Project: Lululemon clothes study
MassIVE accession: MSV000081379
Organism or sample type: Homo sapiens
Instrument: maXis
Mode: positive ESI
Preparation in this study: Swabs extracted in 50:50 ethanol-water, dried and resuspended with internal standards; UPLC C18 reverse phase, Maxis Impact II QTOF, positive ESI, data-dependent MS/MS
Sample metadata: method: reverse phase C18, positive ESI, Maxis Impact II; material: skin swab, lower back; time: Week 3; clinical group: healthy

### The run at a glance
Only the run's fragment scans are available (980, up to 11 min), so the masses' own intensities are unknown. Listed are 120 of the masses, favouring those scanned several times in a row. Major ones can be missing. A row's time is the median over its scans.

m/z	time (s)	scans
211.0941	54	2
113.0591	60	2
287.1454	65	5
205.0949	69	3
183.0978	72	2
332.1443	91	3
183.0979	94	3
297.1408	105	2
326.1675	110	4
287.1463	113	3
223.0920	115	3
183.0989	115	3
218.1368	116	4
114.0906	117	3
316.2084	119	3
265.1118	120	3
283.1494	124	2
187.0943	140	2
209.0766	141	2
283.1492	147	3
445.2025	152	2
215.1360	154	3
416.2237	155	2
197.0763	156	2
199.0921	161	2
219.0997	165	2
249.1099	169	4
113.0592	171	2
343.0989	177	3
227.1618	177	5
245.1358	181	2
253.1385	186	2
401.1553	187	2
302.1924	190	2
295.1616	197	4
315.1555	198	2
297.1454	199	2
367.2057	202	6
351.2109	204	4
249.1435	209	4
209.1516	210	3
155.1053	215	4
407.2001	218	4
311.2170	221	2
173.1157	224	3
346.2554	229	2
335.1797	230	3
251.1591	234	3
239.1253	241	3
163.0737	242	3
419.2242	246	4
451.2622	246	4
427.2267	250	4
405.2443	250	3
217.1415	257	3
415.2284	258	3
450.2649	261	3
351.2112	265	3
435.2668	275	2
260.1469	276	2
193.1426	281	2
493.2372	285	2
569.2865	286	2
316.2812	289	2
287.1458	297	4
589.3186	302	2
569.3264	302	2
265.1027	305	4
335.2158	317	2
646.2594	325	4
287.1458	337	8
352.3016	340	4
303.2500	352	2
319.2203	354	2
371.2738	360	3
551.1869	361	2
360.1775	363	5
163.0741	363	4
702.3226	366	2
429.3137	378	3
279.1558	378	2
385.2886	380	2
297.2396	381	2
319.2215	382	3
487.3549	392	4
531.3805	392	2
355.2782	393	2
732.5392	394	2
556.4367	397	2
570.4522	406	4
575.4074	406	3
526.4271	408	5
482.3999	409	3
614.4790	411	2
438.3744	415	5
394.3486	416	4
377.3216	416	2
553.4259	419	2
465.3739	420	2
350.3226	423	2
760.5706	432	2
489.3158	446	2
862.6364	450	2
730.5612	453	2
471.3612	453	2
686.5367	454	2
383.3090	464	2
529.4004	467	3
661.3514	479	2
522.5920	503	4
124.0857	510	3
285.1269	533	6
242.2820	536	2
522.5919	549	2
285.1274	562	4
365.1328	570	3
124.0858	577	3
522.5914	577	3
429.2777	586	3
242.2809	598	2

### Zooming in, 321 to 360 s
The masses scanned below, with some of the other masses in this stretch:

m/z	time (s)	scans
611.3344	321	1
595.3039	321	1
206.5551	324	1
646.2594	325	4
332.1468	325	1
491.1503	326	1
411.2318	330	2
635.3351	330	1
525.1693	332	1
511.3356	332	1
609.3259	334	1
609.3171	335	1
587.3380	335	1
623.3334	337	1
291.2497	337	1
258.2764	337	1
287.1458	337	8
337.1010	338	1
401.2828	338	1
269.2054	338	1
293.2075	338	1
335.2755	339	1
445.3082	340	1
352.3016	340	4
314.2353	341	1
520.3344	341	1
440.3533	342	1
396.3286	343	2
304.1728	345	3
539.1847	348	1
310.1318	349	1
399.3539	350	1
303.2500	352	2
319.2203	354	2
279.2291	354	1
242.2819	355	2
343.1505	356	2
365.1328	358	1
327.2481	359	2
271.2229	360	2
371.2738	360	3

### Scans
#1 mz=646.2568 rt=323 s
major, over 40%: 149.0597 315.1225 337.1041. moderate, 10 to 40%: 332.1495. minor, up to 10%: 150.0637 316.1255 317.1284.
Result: Tentatively Diethylene glycol dibenzoate, O=C(OCCOCCOC(=O)c1ccccc1)c1ccccc1 (C18H18O5, [2M+NH4]+). Another ion of the same compound would help confirm this. Confidence 0.52.
Peak formulas, by exact mass: 149.0597 C9H9O2+; 315.1225 C18H19O5+; 332.1495 C18H22NO5+

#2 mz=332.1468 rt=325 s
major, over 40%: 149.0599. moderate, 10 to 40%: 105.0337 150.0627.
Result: Appears at about the same time as scan 1, and the two masses fit one molecule, C18H18O5, as [2M+NH4]+ there and [M+NH4]+ here. Diethylene glycol dibenzoate, O=C(OCCOCCOC(=O)c1ccccc1)c1ccccc1; C18H18O5, [M+NH4]+. No standard was run. Confidence 0.97. Likely class: Benzene and substituted derivatives.
Ranked candidates for C18H18O5 [M+NH4]+: Diethylene glycol dibenzoate, O=C(OCCOCCOC(=O)c1ccccc1)c1ccccc1 97%; not listed 3%
Peak formulas, by exact mass: 105.0337 C7H5O+ benzoyl; 149.0599 C9H9O2+

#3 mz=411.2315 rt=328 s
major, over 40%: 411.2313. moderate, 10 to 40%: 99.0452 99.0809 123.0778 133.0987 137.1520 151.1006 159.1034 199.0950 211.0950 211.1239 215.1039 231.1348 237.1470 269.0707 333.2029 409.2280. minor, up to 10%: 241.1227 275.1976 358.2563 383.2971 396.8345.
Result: Ion formula probably C20H36NaO7+. Another ion of the same compound would help confirm this.

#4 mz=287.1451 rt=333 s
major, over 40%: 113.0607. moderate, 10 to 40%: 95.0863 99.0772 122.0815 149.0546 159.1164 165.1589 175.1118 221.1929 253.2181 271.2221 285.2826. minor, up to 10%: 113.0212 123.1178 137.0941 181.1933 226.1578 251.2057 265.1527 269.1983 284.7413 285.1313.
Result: Ion formula probably C14H23O6+. A better scan would help confirm this. Confidence 0.65.
Ranked candidates for C14H22O6 [M+H]+: C=C(C)C(=O)OCCOCCOCCOC(=O)C(=C)C 38%; not listed 62%
Peak formulas, by exact mass: 95.0863 C7H11+; 113.0607 C6H9O2+; 123.1178 C9H15+; 159.1164 C12H15+; 175.1118 C12H15O+

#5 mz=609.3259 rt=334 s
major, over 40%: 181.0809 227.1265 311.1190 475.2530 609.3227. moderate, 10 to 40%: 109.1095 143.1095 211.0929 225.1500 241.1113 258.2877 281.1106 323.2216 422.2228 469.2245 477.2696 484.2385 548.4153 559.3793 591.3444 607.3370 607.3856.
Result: Ion formula probably C30H50NaO11+. Another ion of the same compound would help confirm this.

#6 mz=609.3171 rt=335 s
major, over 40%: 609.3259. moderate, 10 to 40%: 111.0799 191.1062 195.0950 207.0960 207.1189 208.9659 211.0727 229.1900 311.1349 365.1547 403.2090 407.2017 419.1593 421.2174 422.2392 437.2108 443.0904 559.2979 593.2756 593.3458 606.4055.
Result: Ion formula probably C30H50NaO11+. Another ion of the same compound would help confirm this.

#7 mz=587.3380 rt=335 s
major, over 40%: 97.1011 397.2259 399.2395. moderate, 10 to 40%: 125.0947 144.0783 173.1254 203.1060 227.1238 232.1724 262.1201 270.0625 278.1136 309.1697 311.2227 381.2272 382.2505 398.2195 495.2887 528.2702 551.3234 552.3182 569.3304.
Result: Ion formula probably C30H51O11+.
Peak formulas, by exact mass: 97.1011 C7H13+; 125.0947 C8H13O+; 203.1060 C13H15O2+; 309.1697 C17H25O5+; 311.2227 C18H31O4+; 381.2272 C21H33O6+; 397.2259 C21H33O7+; 399.2395 C21H35O7+; 551.3234 C30H47O9+ (2 H2O lost); 569.3304 C30H49O10+ (H2O lost)

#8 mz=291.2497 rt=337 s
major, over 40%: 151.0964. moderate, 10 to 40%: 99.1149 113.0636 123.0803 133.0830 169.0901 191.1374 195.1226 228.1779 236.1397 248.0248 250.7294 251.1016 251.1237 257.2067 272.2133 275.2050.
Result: Ion formula probably C16H35O4+. A better scan would help confirm this. Some main peaks are unassigned, so the spectrum may be mixed.

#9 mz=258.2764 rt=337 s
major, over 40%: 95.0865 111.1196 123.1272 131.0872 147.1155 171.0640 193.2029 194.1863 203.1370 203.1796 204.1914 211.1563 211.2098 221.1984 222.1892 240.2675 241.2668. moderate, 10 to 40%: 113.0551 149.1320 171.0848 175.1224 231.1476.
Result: Ion formula probably C16H36NO+. A better scan would help confirm this. Some main peaks are unassigned, so the spectrum may be mixed.

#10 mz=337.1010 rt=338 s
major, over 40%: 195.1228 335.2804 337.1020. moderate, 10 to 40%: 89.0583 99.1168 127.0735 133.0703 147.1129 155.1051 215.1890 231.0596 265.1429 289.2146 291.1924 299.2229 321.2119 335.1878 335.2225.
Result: Ion formula probably C18H18NaO5+. Another ion of the same compound would help confirm this.

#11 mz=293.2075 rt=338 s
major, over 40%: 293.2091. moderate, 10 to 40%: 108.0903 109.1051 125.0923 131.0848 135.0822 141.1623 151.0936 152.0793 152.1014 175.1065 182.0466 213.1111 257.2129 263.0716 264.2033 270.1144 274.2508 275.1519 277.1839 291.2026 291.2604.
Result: Ion formula probably C18H29O3+. A better scan would help confirm this. Some main peaks are unassigned, so the spectrum may be mixed.

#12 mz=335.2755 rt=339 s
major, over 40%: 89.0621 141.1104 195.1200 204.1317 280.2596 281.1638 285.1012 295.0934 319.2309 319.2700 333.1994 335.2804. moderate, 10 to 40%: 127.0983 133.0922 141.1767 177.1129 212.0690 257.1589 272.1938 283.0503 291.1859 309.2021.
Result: Ion formula probably C18H39O5+. A better scan would help confirm this. Some main peaks are unassigned, so the spectrum may be mixed.

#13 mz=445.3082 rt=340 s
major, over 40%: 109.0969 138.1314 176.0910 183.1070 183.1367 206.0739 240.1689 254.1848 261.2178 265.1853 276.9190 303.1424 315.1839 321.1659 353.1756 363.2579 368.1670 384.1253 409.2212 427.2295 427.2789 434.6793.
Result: Ion formula probably C22H46NaO7+. Another ion of the same compound would help confirm this.

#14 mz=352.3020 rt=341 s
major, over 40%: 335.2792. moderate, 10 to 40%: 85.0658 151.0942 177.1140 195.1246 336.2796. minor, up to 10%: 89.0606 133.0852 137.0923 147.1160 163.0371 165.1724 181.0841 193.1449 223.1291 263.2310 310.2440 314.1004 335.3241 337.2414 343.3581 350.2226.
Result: Fragments with one fitting formula: 89.0606 C4H9O2+.

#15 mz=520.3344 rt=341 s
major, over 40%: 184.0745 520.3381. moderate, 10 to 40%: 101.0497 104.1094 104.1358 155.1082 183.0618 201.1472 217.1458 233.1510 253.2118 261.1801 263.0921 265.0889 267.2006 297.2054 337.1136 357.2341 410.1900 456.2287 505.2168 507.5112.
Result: The ion is C26H51NO7P+. A better scan would help confirm this.

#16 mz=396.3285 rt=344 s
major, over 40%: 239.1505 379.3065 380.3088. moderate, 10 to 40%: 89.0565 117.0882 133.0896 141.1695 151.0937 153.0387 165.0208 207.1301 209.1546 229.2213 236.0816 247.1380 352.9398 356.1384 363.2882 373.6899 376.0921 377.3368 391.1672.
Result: Ion formula probably C20H46NO6+. Some main peaks are unassigned, so the spectrum may be mixed.

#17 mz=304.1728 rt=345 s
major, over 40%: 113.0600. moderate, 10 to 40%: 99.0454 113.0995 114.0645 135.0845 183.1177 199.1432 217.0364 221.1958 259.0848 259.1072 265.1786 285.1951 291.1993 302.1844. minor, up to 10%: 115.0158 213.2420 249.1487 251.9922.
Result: Ion formula probably C14H26NO6+. A better scan would help confirm this.

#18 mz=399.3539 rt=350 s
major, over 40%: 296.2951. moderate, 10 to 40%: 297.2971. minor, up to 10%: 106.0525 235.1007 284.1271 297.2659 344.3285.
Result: Likely pendecamaine, CCCCCCCCCCCCCCCC(=O)NCCC[N+](C)(C)CC(=O)[O-] or a close isomer (C23H46N2O3, [M+H]+). A better scan would help confirm this. Confidence 0.76.
Peak formulas, by exact mass: 296.2951 C19H38NO+

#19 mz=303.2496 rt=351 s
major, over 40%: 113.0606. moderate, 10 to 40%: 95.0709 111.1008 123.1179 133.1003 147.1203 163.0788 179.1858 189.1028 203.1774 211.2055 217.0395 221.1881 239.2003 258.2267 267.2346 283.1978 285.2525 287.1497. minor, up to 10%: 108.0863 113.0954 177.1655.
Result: Ion formula probably C17H35O4+. A better scan would help confirm this. Confidence 0.76.
Peak formulas, by exact mass: 113.0606 C6H9O2+; 113.0954 C7H13O+; 123.1179 C9H15+; 133.1003 C10H13+; 203.1774 C15H23+; 211.2055 C14H27O+ (C3H8O3 lost); 221.1881 C15H25O+; 239.2003 C15H27O2+; 267.2346 C17H31O2+ (2 H2O lost)

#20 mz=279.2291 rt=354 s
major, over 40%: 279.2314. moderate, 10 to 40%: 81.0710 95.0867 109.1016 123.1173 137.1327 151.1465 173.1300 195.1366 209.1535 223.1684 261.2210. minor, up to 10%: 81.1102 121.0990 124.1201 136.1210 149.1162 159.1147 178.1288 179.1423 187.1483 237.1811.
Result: Ion formula probably C18H31O2+. Confidence 0.59.
Peak formulas, by exact mass: 81.0710 C6H9+; 95.0867 C7H11+; 109.1016 C8H13+; 123.1173 C9H15+; 137.1327 C10H17+; 151.1465 C11H19+; 179.1423 C12H19O+; 195.1366 C12H19O2+ (C6H12 lost); 209.1535 C13H21O2+ (C5H10 lost); 223.1684 C14H23O2+ (C4H8 lost); 261.2210 C18H29O+ (H2O lost); 279.2314 C18H31O2+ precursor

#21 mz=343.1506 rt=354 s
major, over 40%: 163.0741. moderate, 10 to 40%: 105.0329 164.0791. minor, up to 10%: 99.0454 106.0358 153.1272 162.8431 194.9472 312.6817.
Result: Likely Di(propylene glycol) dibenzoate, CC(COCC(C)OC(=O)c1ccccc1)OC(=O)c1ccccc1 or a close isomer (C20H22O5, [M+H]+). A better scan would help confirm this. Confidence 0.70.
Ranked candidates for C20H22O5 [M+H]+: Di(propylene glycol) dibenzoate, CC(COCC(C)OC(=O)c1ccccc1)OC(=O)c1ccccc1 47%; 2-(2-benzoyloxypropoxy)propyl benzoate, CC(COC(=O)c1ccccc1)OCC(C)OC(=O)c1ccccc1 6%; 3-(3-benzoyloxypropoxy)propyl benzoate, O=C(OCCCOCCCOC(=O)c1ccccc1)c1ccccc1 4%; not listed 43%
Peak formulas, by exact mass: 105.0329 C7H5O+; 163.0741 C10H11O2+

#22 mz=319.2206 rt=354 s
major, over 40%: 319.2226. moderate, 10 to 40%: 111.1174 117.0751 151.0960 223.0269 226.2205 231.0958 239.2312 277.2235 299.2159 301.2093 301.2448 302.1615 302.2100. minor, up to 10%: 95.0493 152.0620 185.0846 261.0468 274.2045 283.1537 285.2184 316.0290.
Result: Precursor loses H2O to 301.2093, HF to 299.2159. Fragments with one fitting formula: 111.1174 C8H15+.

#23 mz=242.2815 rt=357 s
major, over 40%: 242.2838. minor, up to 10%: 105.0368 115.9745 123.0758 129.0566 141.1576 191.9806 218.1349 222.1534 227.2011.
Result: Ion formula probably C16H36N+. A better scan would help confirm this.

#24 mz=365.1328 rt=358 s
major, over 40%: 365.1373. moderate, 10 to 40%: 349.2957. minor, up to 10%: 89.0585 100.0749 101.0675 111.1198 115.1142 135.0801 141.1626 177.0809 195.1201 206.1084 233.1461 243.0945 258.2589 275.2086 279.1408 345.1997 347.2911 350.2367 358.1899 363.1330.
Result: Elutes with scan 21, and the two masses fit one molecule, C20H22O5, as [M+H]+ there and [M+Na]+ here. That would make the ion C20H22NaO5+.

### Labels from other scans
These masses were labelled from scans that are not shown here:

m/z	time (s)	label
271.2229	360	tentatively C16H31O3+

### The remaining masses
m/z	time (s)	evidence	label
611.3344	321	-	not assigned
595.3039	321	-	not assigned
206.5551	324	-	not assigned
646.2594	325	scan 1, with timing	probably [2M+NH4]+ of the molecule that gives 332.1468 (Diethylene glycol dibenzoate), usually a lab contaminant
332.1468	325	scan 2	Diethylene glycol dibenzoate, C18H18O5 [M+NH4]+, usually a lab contaminant
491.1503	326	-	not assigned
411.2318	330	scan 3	tentatively C20H36NaO7+
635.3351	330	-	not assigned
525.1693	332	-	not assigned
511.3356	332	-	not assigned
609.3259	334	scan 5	tentatively C30H50NaO11+
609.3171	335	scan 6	tentatively C30H50NaO11+
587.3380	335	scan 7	tentatively C30H51O11+
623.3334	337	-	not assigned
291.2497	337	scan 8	tentatively C16H35O4+ (the spectrum may be mixed)
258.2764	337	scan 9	tentatively C16H36NO+ (the spectrum may be mixed)
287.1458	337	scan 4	tentatively C14H23O6+
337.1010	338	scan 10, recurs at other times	tentatively C18H18NaO5+ (perhaps background, or a peak's tail)
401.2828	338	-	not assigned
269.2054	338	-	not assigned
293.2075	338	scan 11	tentatively C18H29O3+ (the spectrum may be mixed)
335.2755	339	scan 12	tentatively C18H39O5+ (the spectrum may be mixed)
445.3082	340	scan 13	tentatively C22H46NaO7+
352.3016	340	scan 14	not assigned
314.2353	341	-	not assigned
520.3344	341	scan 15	probably C26H51NO7P+
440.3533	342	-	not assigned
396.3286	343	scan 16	tentatively C20H46NO6+ (the spectrum may be mixed)
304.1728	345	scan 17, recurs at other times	tentatively C14H26NO6+ (perhaps background, or a peak's tail)
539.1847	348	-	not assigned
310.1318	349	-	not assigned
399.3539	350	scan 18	likely pendecamaine or an isomer, C23H46N2O3 [M+H]+, usually a lab contaminant
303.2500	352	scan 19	tentatively C17H35O4+
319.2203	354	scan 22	not assigned
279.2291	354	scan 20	tentatively C18H31O2+
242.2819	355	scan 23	tentatively C16H36N+
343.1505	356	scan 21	likely Di(propylene glycol) dibenzoate or an isomer, C20H22O5 [M+H]+, usually a lab contaminant
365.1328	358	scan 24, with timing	probably [M+Na]+ of the molecule that gives 343.1505 (likely Di(propylene glycol) dibenzoate or an isomer), usually a lab contaminant
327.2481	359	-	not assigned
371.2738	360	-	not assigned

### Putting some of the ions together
- At 325 s, 2 masses probably come from one molecule, Diethylene glycol dibenzoate (C18H18O5), usually a lab contaminant: 332.1468 [M+NH4]+ and 646.2594 [2M+NH4]+.
- At 356 s, 2 masses probably come from one molecule, likely Di(propylene glycol) dibenzoate or an isomer (C20H22O5), usually a lab contaminant: 343.1505 [M+H]+ and 365.1328 [M+Na]+.